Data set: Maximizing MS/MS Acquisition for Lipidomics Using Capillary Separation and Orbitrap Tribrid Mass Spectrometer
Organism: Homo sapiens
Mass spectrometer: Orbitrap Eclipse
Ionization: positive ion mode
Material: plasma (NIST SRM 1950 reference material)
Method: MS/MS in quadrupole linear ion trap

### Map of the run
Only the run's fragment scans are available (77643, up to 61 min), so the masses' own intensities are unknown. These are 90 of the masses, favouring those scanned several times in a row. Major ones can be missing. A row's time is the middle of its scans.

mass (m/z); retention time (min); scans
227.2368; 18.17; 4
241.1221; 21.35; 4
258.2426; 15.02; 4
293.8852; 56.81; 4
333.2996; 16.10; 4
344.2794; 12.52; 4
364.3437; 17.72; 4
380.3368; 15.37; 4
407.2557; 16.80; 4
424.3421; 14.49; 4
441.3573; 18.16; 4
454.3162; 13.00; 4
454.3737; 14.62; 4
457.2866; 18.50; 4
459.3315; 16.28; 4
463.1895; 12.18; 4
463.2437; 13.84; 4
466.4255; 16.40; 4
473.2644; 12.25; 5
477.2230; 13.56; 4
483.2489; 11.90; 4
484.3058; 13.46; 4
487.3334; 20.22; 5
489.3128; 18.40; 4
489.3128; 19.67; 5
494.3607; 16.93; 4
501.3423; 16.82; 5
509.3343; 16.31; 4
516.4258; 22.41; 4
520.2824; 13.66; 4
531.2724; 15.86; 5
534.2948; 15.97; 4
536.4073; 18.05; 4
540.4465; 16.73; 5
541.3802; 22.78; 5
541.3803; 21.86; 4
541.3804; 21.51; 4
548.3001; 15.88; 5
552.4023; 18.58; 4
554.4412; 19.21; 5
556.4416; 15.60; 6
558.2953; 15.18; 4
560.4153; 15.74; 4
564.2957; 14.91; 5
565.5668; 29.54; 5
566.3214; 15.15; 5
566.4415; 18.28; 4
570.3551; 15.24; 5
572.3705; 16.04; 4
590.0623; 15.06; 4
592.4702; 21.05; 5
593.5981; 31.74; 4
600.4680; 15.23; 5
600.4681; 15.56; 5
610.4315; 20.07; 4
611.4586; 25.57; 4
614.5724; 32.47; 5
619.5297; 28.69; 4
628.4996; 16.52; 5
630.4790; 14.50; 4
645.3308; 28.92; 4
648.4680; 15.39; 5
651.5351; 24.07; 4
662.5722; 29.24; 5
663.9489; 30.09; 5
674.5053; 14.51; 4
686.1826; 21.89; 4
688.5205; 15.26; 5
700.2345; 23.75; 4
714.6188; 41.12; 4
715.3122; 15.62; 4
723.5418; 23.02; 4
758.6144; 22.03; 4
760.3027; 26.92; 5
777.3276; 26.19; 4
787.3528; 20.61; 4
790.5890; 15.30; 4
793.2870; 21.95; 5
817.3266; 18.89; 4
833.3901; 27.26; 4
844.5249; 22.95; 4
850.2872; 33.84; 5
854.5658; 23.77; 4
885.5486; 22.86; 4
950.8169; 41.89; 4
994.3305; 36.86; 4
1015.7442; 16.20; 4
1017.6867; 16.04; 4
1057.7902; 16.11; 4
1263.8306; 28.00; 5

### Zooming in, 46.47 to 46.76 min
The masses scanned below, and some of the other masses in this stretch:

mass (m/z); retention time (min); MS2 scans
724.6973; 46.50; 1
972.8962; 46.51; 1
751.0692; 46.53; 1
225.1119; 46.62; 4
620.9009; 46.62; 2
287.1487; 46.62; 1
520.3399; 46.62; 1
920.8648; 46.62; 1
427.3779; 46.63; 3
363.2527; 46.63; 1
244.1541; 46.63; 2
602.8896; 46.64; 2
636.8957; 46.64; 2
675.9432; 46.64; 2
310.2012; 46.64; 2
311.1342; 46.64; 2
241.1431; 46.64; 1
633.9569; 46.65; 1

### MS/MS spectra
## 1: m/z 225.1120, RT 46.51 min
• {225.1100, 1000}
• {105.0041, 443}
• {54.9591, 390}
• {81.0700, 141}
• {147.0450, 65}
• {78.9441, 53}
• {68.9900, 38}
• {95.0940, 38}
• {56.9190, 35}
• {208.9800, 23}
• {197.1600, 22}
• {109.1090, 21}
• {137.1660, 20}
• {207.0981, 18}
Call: Ion formula C12H17O4+; adduct and structure open. A better scan would help confirm this.

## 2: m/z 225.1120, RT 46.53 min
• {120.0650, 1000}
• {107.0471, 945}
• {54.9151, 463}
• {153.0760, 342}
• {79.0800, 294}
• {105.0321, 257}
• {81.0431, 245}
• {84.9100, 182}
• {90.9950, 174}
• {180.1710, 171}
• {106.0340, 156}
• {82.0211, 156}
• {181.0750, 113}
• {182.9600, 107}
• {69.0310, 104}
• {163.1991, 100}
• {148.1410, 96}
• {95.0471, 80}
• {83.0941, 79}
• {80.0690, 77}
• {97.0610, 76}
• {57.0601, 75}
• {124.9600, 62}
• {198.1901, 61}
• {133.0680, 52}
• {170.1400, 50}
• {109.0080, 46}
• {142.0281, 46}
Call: Best ion formula, uncertain: C12H17O4+. A better scan would help confirm this. Some main peaks are unassigned, so the spectrum may be mixed.

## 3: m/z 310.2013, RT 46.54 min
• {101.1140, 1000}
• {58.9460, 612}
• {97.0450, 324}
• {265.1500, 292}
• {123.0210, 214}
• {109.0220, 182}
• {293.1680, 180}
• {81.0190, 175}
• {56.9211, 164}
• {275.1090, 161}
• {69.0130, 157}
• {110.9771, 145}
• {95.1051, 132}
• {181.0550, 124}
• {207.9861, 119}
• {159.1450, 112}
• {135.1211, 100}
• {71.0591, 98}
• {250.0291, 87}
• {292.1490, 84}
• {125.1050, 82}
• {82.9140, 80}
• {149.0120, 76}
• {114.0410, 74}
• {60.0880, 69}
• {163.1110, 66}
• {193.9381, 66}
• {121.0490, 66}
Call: Best ion formula, uncertain: C17H28NO4+. Some main peaks are unassigned, so the spectrum may be mixed.

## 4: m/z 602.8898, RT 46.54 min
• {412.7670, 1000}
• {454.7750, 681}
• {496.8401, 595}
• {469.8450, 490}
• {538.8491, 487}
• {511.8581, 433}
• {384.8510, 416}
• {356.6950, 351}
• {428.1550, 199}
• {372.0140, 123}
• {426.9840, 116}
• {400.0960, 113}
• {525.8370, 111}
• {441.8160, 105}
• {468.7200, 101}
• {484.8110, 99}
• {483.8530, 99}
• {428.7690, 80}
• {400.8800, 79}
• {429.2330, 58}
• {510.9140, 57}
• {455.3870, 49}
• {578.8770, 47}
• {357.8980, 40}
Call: Likely inorganic or metal-containing ion. (p = 0.65)

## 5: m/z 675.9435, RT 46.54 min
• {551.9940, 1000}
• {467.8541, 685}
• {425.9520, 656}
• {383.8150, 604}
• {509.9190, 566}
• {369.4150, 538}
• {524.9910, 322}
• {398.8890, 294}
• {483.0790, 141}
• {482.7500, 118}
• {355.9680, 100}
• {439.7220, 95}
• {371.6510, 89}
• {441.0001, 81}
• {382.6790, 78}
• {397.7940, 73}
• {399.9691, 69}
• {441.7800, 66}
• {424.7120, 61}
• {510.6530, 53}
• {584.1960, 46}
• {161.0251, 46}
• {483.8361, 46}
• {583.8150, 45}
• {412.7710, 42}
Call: Likely inorganic or metal-containing ion. (p = 0.65)

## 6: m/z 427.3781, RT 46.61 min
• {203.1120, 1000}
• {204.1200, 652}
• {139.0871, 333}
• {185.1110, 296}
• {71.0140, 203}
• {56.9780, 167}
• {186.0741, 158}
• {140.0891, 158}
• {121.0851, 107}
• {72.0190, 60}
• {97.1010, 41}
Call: Best ion formula, uncertain: C26H51O4+. Some main peaks are unassigned, so the spectrum may be mixed.

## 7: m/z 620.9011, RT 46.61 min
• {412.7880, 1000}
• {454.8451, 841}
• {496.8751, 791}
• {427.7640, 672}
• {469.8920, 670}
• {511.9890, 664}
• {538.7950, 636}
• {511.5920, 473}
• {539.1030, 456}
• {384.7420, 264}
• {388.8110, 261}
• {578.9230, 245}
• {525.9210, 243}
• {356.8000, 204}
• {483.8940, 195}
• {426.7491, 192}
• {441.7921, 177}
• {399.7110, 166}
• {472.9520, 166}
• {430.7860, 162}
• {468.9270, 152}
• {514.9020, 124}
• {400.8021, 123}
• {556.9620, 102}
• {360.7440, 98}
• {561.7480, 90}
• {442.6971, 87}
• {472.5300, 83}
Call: Likely inorganic or metal-containing ion. (p = 0.65)

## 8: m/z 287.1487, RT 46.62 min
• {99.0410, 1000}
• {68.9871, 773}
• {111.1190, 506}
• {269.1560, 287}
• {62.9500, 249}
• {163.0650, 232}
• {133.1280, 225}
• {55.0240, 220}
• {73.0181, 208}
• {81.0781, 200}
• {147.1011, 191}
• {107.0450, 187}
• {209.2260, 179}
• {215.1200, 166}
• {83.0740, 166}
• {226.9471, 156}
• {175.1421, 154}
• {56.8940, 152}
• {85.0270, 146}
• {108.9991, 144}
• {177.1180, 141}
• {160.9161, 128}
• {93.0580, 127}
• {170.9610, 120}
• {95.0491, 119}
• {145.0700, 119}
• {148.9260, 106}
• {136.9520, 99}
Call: No annotation.

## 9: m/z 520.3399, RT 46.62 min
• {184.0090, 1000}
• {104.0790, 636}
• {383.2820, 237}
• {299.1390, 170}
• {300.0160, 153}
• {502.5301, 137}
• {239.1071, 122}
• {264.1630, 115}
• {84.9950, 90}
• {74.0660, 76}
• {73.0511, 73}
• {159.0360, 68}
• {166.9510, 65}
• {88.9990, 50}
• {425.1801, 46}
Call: Best ion formula, uncertain: C26H51NO7P+. A better scan would help confirm this.

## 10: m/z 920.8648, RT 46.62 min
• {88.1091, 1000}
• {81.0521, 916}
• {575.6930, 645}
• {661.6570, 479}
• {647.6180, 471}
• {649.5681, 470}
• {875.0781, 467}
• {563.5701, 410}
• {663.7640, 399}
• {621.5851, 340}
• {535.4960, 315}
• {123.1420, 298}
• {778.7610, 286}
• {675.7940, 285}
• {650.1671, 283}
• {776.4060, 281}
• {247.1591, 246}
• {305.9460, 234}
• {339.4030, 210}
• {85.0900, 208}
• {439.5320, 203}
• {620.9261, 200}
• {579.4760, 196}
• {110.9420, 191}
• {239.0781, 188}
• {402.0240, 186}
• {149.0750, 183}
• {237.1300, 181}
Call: Best ion formula, uncertain: C58H114NO6+. Some main peaks are unassigned, so the spectrum may be mixed.

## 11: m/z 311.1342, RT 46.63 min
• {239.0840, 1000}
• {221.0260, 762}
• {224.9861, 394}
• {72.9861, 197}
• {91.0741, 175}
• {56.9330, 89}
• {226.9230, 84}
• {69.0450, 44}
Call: Likely siloxane background ion. A better scan would help confirm this. (p = 0.93)

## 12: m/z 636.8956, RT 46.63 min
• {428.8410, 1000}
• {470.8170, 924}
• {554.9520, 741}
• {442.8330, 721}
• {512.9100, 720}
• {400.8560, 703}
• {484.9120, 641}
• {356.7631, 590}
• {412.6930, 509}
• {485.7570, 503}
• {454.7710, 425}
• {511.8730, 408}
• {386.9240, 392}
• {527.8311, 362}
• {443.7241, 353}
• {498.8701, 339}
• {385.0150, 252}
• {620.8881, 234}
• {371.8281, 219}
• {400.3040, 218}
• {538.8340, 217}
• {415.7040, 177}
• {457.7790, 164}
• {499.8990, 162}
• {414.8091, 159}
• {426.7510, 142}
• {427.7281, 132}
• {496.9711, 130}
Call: Likely inorganic or metal-containing ion. (p = 0.65)

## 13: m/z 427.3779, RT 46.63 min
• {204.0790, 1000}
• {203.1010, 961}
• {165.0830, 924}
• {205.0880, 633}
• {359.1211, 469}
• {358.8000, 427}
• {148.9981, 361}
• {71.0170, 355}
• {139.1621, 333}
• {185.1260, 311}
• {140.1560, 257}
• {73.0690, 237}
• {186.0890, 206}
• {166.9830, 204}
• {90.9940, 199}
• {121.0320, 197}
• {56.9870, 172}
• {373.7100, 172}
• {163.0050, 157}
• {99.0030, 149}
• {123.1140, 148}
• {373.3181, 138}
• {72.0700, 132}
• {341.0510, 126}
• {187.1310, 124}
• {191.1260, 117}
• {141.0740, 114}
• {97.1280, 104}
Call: Ion formula C26H51O4+; adduct and structure open. A better scan would help confirm this. Some main peaks are unassigned, so the spectrum may be mixed.

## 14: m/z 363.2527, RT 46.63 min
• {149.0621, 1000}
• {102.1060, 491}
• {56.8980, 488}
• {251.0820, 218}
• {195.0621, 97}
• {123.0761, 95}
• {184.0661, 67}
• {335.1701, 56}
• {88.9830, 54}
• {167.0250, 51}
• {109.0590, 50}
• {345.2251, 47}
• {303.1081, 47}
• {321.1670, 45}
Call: Best ion formula, uncertain: C22H35O4+. Some main peaks are unassigned, so the spectrum may be mixed.

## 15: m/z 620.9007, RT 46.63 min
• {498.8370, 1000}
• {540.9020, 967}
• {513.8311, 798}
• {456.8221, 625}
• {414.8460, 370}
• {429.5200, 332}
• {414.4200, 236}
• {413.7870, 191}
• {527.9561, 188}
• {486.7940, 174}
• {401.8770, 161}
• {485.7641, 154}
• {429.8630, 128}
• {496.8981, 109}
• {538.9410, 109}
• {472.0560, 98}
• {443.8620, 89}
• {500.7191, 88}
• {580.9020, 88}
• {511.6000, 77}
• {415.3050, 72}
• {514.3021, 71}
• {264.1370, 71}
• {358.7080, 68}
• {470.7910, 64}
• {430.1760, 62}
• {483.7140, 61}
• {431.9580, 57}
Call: Likely inorganic or metal-containing ion. (p = 0.65)

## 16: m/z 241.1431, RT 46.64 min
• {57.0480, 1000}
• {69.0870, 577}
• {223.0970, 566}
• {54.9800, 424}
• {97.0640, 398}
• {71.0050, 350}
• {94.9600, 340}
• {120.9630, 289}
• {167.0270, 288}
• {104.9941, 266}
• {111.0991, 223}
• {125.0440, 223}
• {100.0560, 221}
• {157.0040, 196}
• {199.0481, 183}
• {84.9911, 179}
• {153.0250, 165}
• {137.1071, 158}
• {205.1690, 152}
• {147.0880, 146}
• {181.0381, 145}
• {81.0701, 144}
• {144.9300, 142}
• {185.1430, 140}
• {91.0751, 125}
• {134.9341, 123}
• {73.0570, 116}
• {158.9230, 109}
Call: No confident match or formula.

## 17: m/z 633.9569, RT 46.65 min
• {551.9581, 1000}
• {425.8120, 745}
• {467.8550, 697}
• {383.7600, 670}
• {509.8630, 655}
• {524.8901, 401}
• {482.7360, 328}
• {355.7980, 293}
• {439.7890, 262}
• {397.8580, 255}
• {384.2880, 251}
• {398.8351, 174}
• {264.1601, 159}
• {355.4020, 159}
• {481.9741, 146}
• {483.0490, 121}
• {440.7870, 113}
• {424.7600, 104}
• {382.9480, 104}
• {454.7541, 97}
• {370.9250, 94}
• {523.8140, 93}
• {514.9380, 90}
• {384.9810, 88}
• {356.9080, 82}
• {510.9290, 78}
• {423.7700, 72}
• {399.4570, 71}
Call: Likely inorganic or metal-containing ion. (p = 0.65)

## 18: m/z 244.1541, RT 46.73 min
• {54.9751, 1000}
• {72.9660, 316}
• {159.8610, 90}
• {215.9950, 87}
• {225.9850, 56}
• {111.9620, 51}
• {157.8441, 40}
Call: Best ion formula, uncertain: C12H22NO4+. A better scan would help confirm this. Some main peaks are unassigned, so the spectrum may be mixed.

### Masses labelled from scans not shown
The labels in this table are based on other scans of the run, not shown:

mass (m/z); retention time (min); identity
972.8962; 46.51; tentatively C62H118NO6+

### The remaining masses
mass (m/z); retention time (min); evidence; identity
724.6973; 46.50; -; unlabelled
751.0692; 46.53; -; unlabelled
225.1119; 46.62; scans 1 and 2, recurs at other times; probably C12H17O4+ (perhaps background, or a peak's tail)
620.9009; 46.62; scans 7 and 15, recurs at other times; probably an inorganic or metal-containing ion (perhaps background, or a peak's tail)
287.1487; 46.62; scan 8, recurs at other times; unlabelled (perhaps background, or a peak's tail)
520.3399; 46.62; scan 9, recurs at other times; tentatively C26H51NO7P+ (perhaps background, or a peak's tail)
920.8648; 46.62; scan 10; tentatively C58H114NO6+ (the spectrum may be mixed)
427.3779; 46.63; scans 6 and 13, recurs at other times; tentatively C26H51O4+ (the spectrum may be mixed) (perhaps background, or a peak's tail)
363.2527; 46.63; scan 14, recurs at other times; tentatively C22H35O4+ (the spectrum may be mixed) (perhaps background, or a peak's tail)
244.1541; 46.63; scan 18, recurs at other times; tentatively C12H22NO4+ (the spectrum may be mixed) (perhaps background, or a peak's tail)
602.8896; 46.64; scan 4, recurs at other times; probably an inorganic or metal-containing ion (perhaps background, or a peak's tail)
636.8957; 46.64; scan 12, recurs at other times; probably an inorganic or metal-containing ion (perhaps background, or a peak's tail)
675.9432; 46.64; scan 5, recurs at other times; probably an inorganic or metal-containing ion (perhaps background, or a peak's tail)
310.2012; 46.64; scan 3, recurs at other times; tentatively C17H28NO4+ (the spectrum may be mixed) (perhaps background, or a peak's tail)
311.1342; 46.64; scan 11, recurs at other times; probably a siloxane background ion (perhaps background, or a peak's tail)
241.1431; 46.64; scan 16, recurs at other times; unlabelled (perhaps background, or a peak's tail)
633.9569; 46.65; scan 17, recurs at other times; probably an inorganic or metal-containing ion (perhaps background, or a peak's tail)